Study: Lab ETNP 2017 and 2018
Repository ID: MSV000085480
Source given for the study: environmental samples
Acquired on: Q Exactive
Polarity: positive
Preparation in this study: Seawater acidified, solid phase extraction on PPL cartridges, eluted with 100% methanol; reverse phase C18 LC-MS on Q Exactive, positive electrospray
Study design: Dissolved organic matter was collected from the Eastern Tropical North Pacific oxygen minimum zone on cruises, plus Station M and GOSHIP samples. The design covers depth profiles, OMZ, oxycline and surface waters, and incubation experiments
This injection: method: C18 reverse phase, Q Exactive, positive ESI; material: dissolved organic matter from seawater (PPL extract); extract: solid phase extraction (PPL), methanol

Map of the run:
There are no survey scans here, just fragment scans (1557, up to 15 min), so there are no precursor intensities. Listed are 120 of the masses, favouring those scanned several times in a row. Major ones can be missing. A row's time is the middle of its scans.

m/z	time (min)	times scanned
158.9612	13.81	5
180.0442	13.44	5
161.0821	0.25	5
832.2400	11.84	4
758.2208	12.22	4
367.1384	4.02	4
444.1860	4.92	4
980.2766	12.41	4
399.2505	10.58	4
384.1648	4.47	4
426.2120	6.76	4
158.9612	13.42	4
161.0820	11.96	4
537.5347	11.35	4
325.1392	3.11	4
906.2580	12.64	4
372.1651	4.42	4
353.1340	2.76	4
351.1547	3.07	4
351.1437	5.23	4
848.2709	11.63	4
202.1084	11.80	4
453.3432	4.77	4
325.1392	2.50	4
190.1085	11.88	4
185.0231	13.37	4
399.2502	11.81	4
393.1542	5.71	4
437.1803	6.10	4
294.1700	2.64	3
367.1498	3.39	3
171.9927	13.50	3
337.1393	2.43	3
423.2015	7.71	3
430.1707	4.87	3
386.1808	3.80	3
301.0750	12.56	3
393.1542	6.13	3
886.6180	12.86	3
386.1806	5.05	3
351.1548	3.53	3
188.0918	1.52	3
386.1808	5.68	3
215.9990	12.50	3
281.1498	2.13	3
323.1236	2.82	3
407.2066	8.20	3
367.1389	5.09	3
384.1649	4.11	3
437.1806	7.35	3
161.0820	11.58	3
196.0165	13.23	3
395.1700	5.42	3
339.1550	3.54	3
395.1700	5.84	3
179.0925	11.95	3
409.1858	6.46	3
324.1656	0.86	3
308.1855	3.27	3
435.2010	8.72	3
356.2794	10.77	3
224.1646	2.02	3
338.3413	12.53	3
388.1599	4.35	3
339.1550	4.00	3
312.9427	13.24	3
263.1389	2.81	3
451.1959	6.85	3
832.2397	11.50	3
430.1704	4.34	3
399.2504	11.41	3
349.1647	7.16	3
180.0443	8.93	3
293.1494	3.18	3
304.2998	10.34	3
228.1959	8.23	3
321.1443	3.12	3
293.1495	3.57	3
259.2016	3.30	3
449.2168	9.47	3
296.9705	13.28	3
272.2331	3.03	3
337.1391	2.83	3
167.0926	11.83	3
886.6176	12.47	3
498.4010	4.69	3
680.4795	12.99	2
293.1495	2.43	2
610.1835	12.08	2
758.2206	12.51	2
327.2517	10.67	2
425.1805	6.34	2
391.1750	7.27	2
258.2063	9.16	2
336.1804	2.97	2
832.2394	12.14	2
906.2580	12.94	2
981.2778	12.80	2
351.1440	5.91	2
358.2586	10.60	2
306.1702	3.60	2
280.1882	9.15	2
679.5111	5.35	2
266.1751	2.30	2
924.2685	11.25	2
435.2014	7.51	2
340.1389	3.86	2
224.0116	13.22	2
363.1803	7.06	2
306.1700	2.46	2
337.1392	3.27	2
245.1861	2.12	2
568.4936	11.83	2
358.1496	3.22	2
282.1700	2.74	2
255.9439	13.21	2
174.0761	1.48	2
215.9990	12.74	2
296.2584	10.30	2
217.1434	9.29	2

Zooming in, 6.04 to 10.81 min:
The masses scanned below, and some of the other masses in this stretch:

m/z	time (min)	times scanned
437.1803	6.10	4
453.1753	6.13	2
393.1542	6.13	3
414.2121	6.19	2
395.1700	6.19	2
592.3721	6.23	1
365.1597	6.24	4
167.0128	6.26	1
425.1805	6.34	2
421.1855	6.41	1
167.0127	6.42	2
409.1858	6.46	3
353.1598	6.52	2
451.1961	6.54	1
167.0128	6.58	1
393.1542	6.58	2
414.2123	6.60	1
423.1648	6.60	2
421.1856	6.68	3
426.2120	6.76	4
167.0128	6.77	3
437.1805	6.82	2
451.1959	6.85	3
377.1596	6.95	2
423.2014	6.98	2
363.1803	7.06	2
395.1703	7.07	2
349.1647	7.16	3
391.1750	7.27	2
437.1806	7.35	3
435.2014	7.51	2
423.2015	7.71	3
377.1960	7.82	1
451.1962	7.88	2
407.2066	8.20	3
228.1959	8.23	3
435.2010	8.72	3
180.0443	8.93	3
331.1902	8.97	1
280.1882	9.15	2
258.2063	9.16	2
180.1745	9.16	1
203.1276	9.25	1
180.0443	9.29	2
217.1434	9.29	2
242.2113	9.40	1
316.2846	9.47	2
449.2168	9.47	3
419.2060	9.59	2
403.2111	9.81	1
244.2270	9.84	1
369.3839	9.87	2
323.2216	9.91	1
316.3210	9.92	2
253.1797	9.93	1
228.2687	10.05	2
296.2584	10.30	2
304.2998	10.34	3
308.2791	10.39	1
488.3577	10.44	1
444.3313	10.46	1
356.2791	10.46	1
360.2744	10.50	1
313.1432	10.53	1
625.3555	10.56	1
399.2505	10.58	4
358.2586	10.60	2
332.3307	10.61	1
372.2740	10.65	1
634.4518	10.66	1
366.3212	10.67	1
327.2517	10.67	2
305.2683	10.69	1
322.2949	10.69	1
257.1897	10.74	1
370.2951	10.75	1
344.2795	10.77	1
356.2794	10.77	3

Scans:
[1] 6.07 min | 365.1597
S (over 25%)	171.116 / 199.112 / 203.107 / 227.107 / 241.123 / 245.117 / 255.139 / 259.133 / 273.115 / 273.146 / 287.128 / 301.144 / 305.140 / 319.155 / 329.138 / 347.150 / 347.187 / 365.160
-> C19H25O7+; most likely C19H24O7 as [M+H]+. No structure assigned.
Peaks: 365.160 C19H25O7+ (precursor); 347.150 C19H23O6+; 329.138 C19H21O5+; 319.155 C18H23O5+; 301.144 C18H21O4+; 287.128 C17H19O4+; 259.133 C16H19O3+; 245.117 C15H17O3+; 241.123 C16H17O2+; 227.107 C15H15O2+; 203.107 C13H15O2+; 199.112 C14H15O+; 171.116 C13H15+

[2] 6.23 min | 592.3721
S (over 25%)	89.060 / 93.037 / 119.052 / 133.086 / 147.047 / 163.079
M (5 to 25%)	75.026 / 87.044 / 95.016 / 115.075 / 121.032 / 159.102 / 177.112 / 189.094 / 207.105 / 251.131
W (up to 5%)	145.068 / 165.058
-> Low-mass fragments fit 159.102 C8H15O3+, 133.086 C6H13O3+, 115.075 C6H11O2+, 89.060 C4H9O2+, 87.044 C4H7O2+. Commonly read as 133.086 (polyethylene glycol unit), 89.060 (polyethylene glycol unit), though other structures fit.

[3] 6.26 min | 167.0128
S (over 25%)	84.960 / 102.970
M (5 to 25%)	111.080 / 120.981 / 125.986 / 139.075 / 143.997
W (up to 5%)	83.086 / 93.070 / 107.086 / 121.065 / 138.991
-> Reads as inorganic or metal-containing ion.

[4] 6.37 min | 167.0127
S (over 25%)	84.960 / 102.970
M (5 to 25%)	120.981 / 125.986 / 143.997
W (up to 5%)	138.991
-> Reads as inorganic or metal-containing ion.

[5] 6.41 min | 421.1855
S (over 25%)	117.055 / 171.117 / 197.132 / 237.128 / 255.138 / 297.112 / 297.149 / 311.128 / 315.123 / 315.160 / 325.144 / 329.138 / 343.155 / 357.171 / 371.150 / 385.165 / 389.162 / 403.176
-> C22H29O8+; most likely C22H28O8 as [M+H]+. No structure assigned.
Peaks: 385.165 C22H25O6+; 357.171 C21H25O5+; 343.155 C20H23O5+; 329.138 C19H21O5+; 325.144 C20H21O4+; 315.160 C19H23O4+; 315.123 C18H19O5+; 311.128 C19H19O4+; 297.149 C19H21O3+; 255.138 C17H19O2+; 237.128 C17H17O+; 197.132 C15H17+; 171.117 C13H15+; 117.055 C5H9O3+

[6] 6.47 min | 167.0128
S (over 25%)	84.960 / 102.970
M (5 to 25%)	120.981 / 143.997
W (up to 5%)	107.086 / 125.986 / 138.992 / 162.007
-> Reads as inorganic or metal-containing ion.

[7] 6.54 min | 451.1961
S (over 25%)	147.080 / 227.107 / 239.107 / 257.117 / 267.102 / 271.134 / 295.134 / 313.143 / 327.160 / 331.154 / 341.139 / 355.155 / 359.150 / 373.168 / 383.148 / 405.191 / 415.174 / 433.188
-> C23H31O9+; most likely C23H30O9 as [M+H]+. No structure assigned.
Peaks: 415.174 C23H27O7+; 405.191 C22H29O7+; 383.148 C22H23O6+; 359.150 C20H23O6+; 355.155 C21H23O5+; 341.139 C20H21O5+; 331.154 C19H23O5+; 327.160 C20H23O4+; 313.143 C19H21O4+; 271.134 C17H19O3+; 257.117 C16H17O3+; 239.107 C16H15O2+; 227.107 C15H15O2+; 147.080 C10H11O+

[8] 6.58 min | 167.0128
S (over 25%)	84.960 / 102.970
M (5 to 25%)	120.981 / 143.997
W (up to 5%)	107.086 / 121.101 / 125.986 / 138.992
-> Reads as inorganic or metal-containing ion.

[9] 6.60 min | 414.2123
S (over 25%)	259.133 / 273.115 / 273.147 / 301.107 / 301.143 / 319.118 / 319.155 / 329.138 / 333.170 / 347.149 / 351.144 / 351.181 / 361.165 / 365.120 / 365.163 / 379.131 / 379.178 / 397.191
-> C20H32NO8+; most likely C20H28O8 as [M+NH4]+. No structure assigned.
Peaks: 361.165 C20H25O6+; 351.181 C19H27O6+; 351.144 C18H23O7+; 347.149 C19H23O6+; 333.170 C19H25O5+; 329.138 C19H21O5+; 319.155 C18H23O5+; 319.118 C17H19O6+; 301.143 C18H21O4+; 301.107 C17H17O5+

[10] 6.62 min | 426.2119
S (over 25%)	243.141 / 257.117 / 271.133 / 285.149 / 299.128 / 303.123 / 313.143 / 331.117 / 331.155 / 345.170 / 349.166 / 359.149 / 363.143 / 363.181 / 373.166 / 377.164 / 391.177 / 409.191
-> C21H32NO8+; most likely C21H28O8 as [M+NH4]+. No structure assigned.
Peaks: 373.166 C21H25O6+; 363.181 C20H27O6+; 363.143 C19H23O7+; 359.149 C20H23O6+; 345.170 C20H25O5+; 331.155 C19H23O5+; 331.117 C18H19O6+; 313.143 C19H21O4+; 299.128 C18H19O4+; 285.149 C18H21O3+

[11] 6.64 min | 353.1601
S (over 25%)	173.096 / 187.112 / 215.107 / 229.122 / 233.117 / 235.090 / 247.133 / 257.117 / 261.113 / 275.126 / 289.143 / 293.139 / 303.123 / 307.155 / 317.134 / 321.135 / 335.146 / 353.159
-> C18H25O7+; most likely C18H24O7 as [M+H]+. No structure assigned.
Peaks: 353.159 C18H25O7+ (precursor); 303.123 C17H19O5+; 293.139 C16H21O5+; 289.143 C17H21O4+; 261.113 C15H17O4+; 257.117 C16H17O3+; 247.133 C15H19O3+; 233.117 C14H17O3+; 229.122 C15H17O2+; 215.107 C14H15O2+; 187.112 C13H15O+; 173.096 C12H13O+

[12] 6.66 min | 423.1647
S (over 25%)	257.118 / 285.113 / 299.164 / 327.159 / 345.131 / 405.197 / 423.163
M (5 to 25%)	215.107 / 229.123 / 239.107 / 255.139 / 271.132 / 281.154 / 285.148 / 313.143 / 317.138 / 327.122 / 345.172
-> C21H27O9+; most likely C21H26O9 as [M+H]+. No structure assigned.
Peaks: 423.163 C21H27O9+ (precursor); 327.159 C20H23O4+; 327.122 C19H19O5+; 317.138 C18H21O5+; 313.143 C19H21O4+; 299.164 C19H23O3+; 285.148 C18H21O3+; 285.113 C17H17O4+; 281.154 C19H21O2+; 239.107 C16H15O2+; 229.123 C15H17O2+; 215.107 C14H15O2+

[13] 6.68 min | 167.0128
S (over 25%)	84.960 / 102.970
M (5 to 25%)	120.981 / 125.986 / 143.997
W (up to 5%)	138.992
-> Reads as inorganic or metal-containing ion.

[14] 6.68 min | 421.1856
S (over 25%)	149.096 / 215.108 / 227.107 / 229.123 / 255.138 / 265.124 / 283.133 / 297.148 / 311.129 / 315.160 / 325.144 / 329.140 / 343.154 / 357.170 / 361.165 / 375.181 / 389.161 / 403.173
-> C22H29O8+; most likely C22H28O8 as [M+H]+. No structure assigned.
Peaks: 375.181 C21H27O6+; 361.165 C20H25O6+; 357.170 C21H25O5+; 343.154 C20H23O5+; 325.144 C20H21O4+; 315.160 C19H23O4+; 311.129 C19H19O4+; 297.148 C19H21O3+; 283.133 C18H19O3+; 255.138 C17H19O2+; 229.123 C15H17O2+; 227.107 C15H15O2+; 215.108 C14H15O2+; 149.096 C10H13O+

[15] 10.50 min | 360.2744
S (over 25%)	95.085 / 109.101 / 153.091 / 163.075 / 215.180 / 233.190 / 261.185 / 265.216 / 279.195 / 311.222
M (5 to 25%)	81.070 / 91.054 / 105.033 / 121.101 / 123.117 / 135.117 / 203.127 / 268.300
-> Composition C19H38NO5+; not identified further.
Peaks: 311.222 C18H31O4+; 279.195 C17H27O3+; 265.216 C17H29O2+; 261.185 C17H25O2+; 233.190 C16H25O+; 215.180 C16H23+; 203.127 C10H19O4+; 163.075 C10H11O2+; 153.091 C9H13O2+; 135.117 C10H15+; 123.117 C9H15+; 121.101 C9H13+; 109.101 C8H13+; 105.033 C7H5O+; 95.085 C7H11+; 91.054 C7H7+; 81.070 C6H9+

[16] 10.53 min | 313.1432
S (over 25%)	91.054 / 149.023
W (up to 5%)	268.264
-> Benzyl butyl phthalate, CCCCOC(=O)c1ccccc1C(=O)OCc1ccccc1 or a close isomer (C19H20O4, [M+H]+). Class: Benzene and substituted derivatives.
Peaks: 149.023 C8H5O3+; 91.054 C7H7+

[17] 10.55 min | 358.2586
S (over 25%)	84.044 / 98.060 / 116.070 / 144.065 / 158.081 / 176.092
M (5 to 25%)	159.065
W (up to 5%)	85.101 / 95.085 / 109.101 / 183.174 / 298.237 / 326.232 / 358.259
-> Level 3: related to the [M+H]+ ion of aminoadipic-acid-C12:0, CCCCCCCCCCCC(=O)NC(CCCC(=O)O)C(=O)O, with +CH2 (+14.0157 Da). Likely C19H35NO5, observed as [M+H]+. Most simply one more CH2 (methylated form or homolog), position undetermined.
Peaks: 358.259 C19H36NO5+ (precursor); 326.232 C18H32NO4+; 298.237 C17H32NO3+; 183.174 C12H23O+; 176.092 C7H14NO4+; 159.065 C7H11O4+; 158.081 C7H12NO3+; 144.065 C6H10NO3+; 116.070 C5H10NO2+; 109.101 C8H13+; 98.060 C5H8NO+; 95.085 C7H11+; 85.101 C6H13+; 84.044 C4H6NO+

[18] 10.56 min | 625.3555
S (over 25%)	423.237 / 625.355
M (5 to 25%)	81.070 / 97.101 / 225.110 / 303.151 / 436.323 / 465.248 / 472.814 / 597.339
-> Low-mass fragments fit 97.101 C7H13+, 81.070 C6H9+.

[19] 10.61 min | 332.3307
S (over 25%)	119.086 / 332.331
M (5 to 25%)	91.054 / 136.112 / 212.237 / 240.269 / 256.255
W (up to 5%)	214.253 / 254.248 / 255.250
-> Composition C23H42N+; not identified further. Class: Benzene and substituted derivatives.
Peaks: 332.331 C23H42N+ (precursor); 240.269 C16H34N+; 212.237 C14H30N+; 136.112 C9H14N+; 119.086 C9H11+; 91.054 C7H7+

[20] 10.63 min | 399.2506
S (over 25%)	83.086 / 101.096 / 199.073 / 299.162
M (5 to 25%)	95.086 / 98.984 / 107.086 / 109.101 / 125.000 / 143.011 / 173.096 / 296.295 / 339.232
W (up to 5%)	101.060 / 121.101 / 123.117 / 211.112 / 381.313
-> Level 3: C18H39O7P | [M+H]+ | Tri(butoxyethyl)phosphate or isomer | CCCCOCCOP(=O)(OCCOCCCC)OCCOCCCC. Belongs to Organic acids and derivatives > Organic phosphoric acids and derivatives.
Peaks: 299.162 C12H28O6P+; 199.073 C6H16O5P+; 143.011 C2H8O5P+; 125.000 C2H6O4P+; 101.096 C6H13O+; 98.984 H4O4P+; 83.086 C6H11+

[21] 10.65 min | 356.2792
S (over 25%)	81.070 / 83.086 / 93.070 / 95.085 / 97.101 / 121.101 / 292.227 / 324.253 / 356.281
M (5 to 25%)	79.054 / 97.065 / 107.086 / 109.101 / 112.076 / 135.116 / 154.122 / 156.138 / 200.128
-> Composition C20H38NO4+; not identified further.
Peaks: 356.281 C20H38NO4+ (precursor); 324.253 C19H34NO3+; 292.227 C18H30NO2+; 200.128 C10H18NO3+; 156.138 C9H18NO+; 154.122 C9H16NO+; 135.116 C10H15+; 121.101 C9H13+; 112.076 C6H10NO+; 109.101 C8H13+; 107.086 C8H11+; 97.101 C7H13+; 97.065 C6H9O+; 95.085 C7H11+; 93.070 C7H9+; 83.086 C6H11+; 81.070 C6H9+; 79.054 C6H7+

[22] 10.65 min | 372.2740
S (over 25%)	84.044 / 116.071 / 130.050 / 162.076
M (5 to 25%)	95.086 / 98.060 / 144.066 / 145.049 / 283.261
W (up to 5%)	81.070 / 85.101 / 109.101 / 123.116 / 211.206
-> C20H38NO5+; most likely C20H37NO5 as [M+H]+. No structure assigned. Class: Carboxylic acids and derivatives.
Peaks: 162.076 C6H12NO4+; 145.049 C6H9O4+; 144.066 C6H10NO3+; 130.050 C5H8NO3+; 116.071 C5H10NO2+; 98.060 C5H8NO+; 95.086 C7H11+; 84.044 C4H6NO+

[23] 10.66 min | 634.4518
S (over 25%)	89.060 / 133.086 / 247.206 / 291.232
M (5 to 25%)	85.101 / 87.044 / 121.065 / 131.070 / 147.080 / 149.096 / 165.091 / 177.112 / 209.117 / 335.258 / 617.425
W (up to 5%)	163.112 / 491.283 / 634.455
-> Neutral formula C33H60O10 ([M+NH4]+); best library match Nonoxynol-9, SMILES C(COCCOCCO)OCCOCCOCCOCCOCCOCCOc1ccc(CCCCCCCCC)cc1. Compound class: Benzenoids / Phenol ethers.
Peaks: 634.455 C33H64NO10+ (precursor); 617.425 C33H61O10+; 335.258 C21H35O3+ from *CCOCCOCCOc1ccc(CCCCCCCCC)cc1; 291.232 C19H31O2+ from *CCOCCOc1ccc(CCCCCCCCC)cc1; 247.206 C17H27O+ from *CCOc1ccc(CCCCCCCCC)cc1; 209.117 C12H17O3+; 177.112 C8H17O4+ from *CCOCCOCCOCCO; 165.091 C10H13O2+; 163.112 C11H15O+; 149.096 C10H13O+; 147.080 C10H11O+; 133.086 C6H13O3+ from *CCOCCOCCO; 131.070 C6H11O3+; 121.065 C8H9O+; 89.060 C4H9O2+ from *CCOCCO; 87.044 C4H7O2+; 85.101 C6H13+ from *CCCCCC

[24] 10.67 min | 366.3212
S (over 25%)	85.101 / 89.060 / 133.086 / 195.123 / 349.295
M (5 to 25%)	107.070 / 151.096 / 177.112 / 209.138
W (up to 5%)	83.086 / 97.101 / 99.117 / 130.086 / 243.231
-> C19H44NO5+; most likely C19H40O5 as [M+NH4]+. No structure assigned. Class: Organooxygen compounds.
Peaks: 349.295 C19H41O5+; 209.138 C9H21O5+; 195.123 C8H19O5+; 151.096 C6H15O4+; 107.070 C4H11O3+; 85.101 C6H13+
Candidates for C19H40O5 [M+NH4]+, with the chance of each: 2-[2-[2-(2-undecoxyethoxy)ethoxy]ethoxy]ethanol, CCCCCCCCCCCOCCOCCOCCOCCO 0.49; not listed 0.51

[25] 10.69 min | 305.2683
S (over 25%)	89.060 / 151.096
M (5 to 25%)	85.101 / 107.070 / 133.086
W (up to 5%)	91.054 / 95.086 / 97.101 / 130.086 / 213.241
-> Composition C17H37O4+; not identified further. Class: Organooxygen compounds.
Peaks: 151.096 C6H15O4+; 107.070 C4H11O3+; 91.054 C7H7+; 85.101 C6H13+

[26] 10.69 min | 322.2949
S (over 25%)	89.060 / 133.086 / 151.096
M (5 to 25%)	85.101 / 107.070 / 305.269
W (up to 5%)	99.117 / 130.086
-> [M+NH4]+ of C17H36O4; a weak lead is 2-[2-(2-undecoxyethoxy)ethoxy]ethanol, CCCCCCCCCCCOCCOCCOCCO or something close to it. Class: Organooxygen compounds.
Peaks: 305.269 C17H37O4+; 151.096 C6H15O4+; 107.070 C4H11O3+; 85.101 C6H13+

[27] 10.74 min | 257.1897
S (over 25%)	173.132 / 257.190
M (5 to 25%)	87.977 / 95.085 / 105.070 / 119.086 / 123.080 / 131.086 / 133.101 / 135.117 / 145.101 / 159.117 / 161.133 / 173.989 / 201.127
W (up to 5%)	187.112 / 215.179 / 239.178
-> Composition C18H25O+; not identified further.
Peaks: 257.190 C18H25O+ (precursor); 215.179 C16H23+; 201.127 C14H17O+; 187.112 C13H15O+; 173.132 C13H17+; 161.133 C12H17+; 159.117 C12H15+; 145.101 C11H13+; 135.117 C10H15+; 133.101 C10H13+; 131.086 C10H11+; 123.080 C8H11O+; 119.086 C9H11+; 105.070 C8H9+; 95.085 C7H11+
Candidates for C18H26O2 [M+H-H2O]+, with the chance of each: Nandrolone, CC12CCC3C4CCC(=O)C=C4CCC3C1CCC2O 0.09; CC(=O)C=CC=C(C)C=CC1C(C)=CC(O)CC1(C)C 0.04; not listed 0.87

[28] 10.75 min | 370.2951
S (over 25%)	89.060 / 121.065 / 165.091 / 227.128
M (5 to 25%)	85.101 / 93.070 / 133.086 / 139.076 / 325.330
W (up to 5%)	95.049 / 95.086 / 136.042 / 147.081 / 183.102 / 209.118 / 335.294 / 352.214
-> C21H40NO4+; most likely C21H36O4 as [M+NH4]+. No structure assigned. Class: Phenol ethers.
Peaks: 227.128 C12H19O4+; 165.091 C10H13O2+; 147.081 C10H11O+; 139.076 C8H11O2+; 121.065 C8H9O+; 93.070 C7H9+; 85.101 C6H13+
Candidates for C21H36O4 [M+NH4]+, with the chance of each: CCCCCCC(C)(C)c1ccc(OCCOCCOCCO)cc1 0.29; not listed 0.71

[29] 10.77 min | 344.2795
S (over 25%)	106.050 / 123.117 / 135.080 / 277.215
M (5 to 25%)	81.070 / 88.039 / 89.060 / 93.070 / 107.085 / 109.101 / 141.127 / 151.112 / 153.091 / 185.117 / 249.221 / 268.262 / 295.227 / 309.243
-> Composition C19H38NO4+; not identified further. Class: Carboxylic acids and derivatives.
Peaks: 309.243 C19H33O3+; 295.227 C18H31O3+; 277.215 C18H29O2+; 249.221 C17H29O+; 185.117 C10H17O3+; 153.091 C9H13O2+; 151.112 C10H15O+; 141.127 C9H17O+; 135.080 C9H11O+; 123.117 C9H15+; 109.101 C8H13+; 107.085 C8H11+; 106.050 C3H8NO3+; 93.070 C7H9+; 88.039 C3H6NO2+; 81.070 C6H9+

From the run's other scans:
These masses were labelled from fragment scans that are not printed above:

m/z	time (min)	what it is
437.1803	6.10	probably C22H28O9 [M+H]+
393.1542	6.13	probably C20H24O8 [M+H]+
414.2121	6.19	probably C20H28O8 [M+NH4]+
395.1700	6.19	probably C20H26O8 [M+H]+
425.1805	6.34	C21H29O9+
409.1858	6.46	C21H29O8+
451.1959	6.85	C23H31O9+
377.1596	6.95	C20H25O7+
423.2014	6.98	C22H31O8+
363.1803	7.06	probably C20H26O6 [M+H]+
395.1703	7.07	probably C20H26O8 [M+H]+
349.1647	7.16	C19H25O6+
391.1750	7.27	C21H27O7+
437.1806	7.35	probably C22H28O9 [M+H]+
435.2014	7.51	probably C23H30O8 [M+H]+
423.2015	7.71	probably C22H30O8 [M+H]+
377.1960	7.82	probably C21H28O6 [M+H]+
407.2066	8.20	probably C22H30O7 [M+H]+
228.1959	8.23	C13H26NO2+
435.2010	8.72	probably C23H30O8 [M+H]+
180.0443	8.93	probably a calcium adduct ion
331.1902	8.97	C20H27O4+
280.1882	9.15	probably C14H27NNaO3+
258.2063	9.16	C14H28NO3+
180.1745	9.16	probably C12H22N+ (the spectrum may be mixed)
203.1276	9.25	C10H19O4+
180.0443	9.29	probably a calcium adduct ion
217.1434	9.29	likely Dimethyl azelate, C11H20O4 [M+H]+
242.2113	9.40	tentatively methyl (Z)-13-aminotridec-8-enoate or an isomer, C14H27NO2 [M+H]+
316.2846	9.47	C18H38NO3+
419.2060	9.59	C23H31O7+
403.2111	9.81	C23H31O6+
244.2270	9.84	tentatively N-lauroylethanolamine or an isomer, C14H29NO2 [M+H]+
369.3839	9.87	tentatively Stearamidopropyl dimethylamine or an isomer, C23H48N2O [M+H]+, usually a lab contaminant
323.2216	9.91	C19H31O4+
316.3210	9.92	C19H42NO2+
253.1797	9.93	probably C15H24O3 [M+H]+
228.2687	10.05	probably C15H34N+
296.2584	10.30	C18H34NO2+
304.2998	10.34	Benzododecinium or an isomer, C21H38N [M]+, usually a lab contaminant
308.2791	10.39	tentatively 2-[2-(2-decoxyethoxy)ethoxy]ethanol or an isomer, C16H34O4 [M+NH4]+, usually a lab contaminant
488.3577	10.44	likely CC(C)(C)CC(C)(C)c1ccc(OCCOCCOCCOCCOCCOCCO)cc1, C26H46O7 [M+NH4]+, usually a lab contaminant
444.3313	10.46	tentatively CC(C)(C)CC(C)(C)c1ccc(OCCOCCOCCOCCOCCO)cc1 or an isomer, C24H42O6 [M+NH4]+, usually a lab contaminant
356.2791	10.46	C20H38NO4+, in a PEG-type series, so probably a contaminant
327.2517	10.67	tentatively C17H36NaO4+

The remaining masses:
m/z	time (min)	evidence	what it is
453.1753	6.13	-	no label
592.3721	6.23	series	probably an ethoxylated polymer, in a series with steps of C2H4O
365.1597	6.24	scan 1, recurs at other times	probably C19H24O7 [M+H]+ (perhaps background, or a peak's tail)
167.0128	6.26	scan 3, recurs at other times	probably an inorganic or metal-containing ion (perhaps background, or a peak's tail)
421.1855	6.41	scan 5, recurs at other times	probably C22H28O8 [M+H]+ (perhaps background, or a peak's tail)
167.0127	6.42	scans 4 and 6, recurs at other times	probably an inorganic or metal-containing ion (perhaps background, or a peak's tail)
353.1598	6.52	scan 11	probably C18H24O7 [M+H]+
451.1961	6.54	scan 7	probably C23H30O9 [M+H]+
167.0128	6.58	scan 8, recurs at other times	probably an inorganic or metal-containing ion (perhaps background, or a peak's tail)
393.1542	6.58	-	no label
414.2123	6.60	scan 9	probably C20H28O8 [M+NH4]+
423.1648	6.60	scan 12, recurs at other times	probably C21H26O9 [M+H]+ (perhaps background, or a peak's tail)
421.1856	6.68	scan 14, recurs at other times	probably C22H28O8 [M+H]+ (perhaps background, or a peak's tail)
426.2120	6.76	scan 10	probably C21H28O8 [M+NH4]+
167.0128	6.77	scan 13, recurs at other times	probably an inorganic or metal-containing ion (perhaps background, or a peak's tail)
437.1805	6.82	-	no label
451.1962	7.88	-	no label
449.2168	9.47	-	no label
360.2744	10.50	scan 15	C19H38NO5+
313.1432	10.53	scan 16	Benzyl butyl phthalate or an isomer, C19H20O4 [M+H]+, usually a lab contaminant
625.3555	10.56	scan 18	no label
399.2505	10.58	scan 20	tentatively Tri(butoxyethyl)phosphate or an isomer, C18H39O7P [M+H]+, usually a lab contaminant
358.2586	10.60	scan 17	probably C19H35NO5 [M+H]+
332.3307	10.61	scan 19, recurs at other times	C23H42N+ (perhaps background, or a peak's tail)
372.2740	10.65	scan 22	probably C20H37NO5 [M+H]+
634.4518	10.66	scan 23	putatively Nonoxynol-9, C33H60O10 [M+NH4]+, usually a lab contaminant
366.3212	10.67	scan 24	probably C19H40O5 [M+NH4]+
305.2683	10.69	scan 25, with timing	probably [M+H]+ of the molecule that gives 322.2949 (tentatively 2-[2-(2-undecoxyethoxy)ethoxy]ethanol or an isomer), usually a lab contaminant
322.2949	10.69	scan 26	tentatively 2-[2-(2-undecoxyethoxy)ethoxy]ethanol or an isomer, C17H36O4 [M+NH4]+, usually a lab contaminant
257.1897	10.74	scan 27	C18H25O+
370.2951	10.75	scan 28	probably C21H36O4 [M+NH4]+, in a PEG-type series, so probably a contaminant
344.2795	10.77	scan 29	C19H38NO4+
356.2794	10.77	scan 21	C20H38NO4+, in a PEG-type series, so probably a contaminant

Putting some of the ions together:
- At 10.69 min, 2 masses probably come from one molecule, tentatively 2-[2-(2-undecoxyethoxy)ethoxy]ethanol or an isomer (C17H36O4), usually a lab contaminant: 322.2949 [M+NH4]+ and 305.2683 [M+H]+.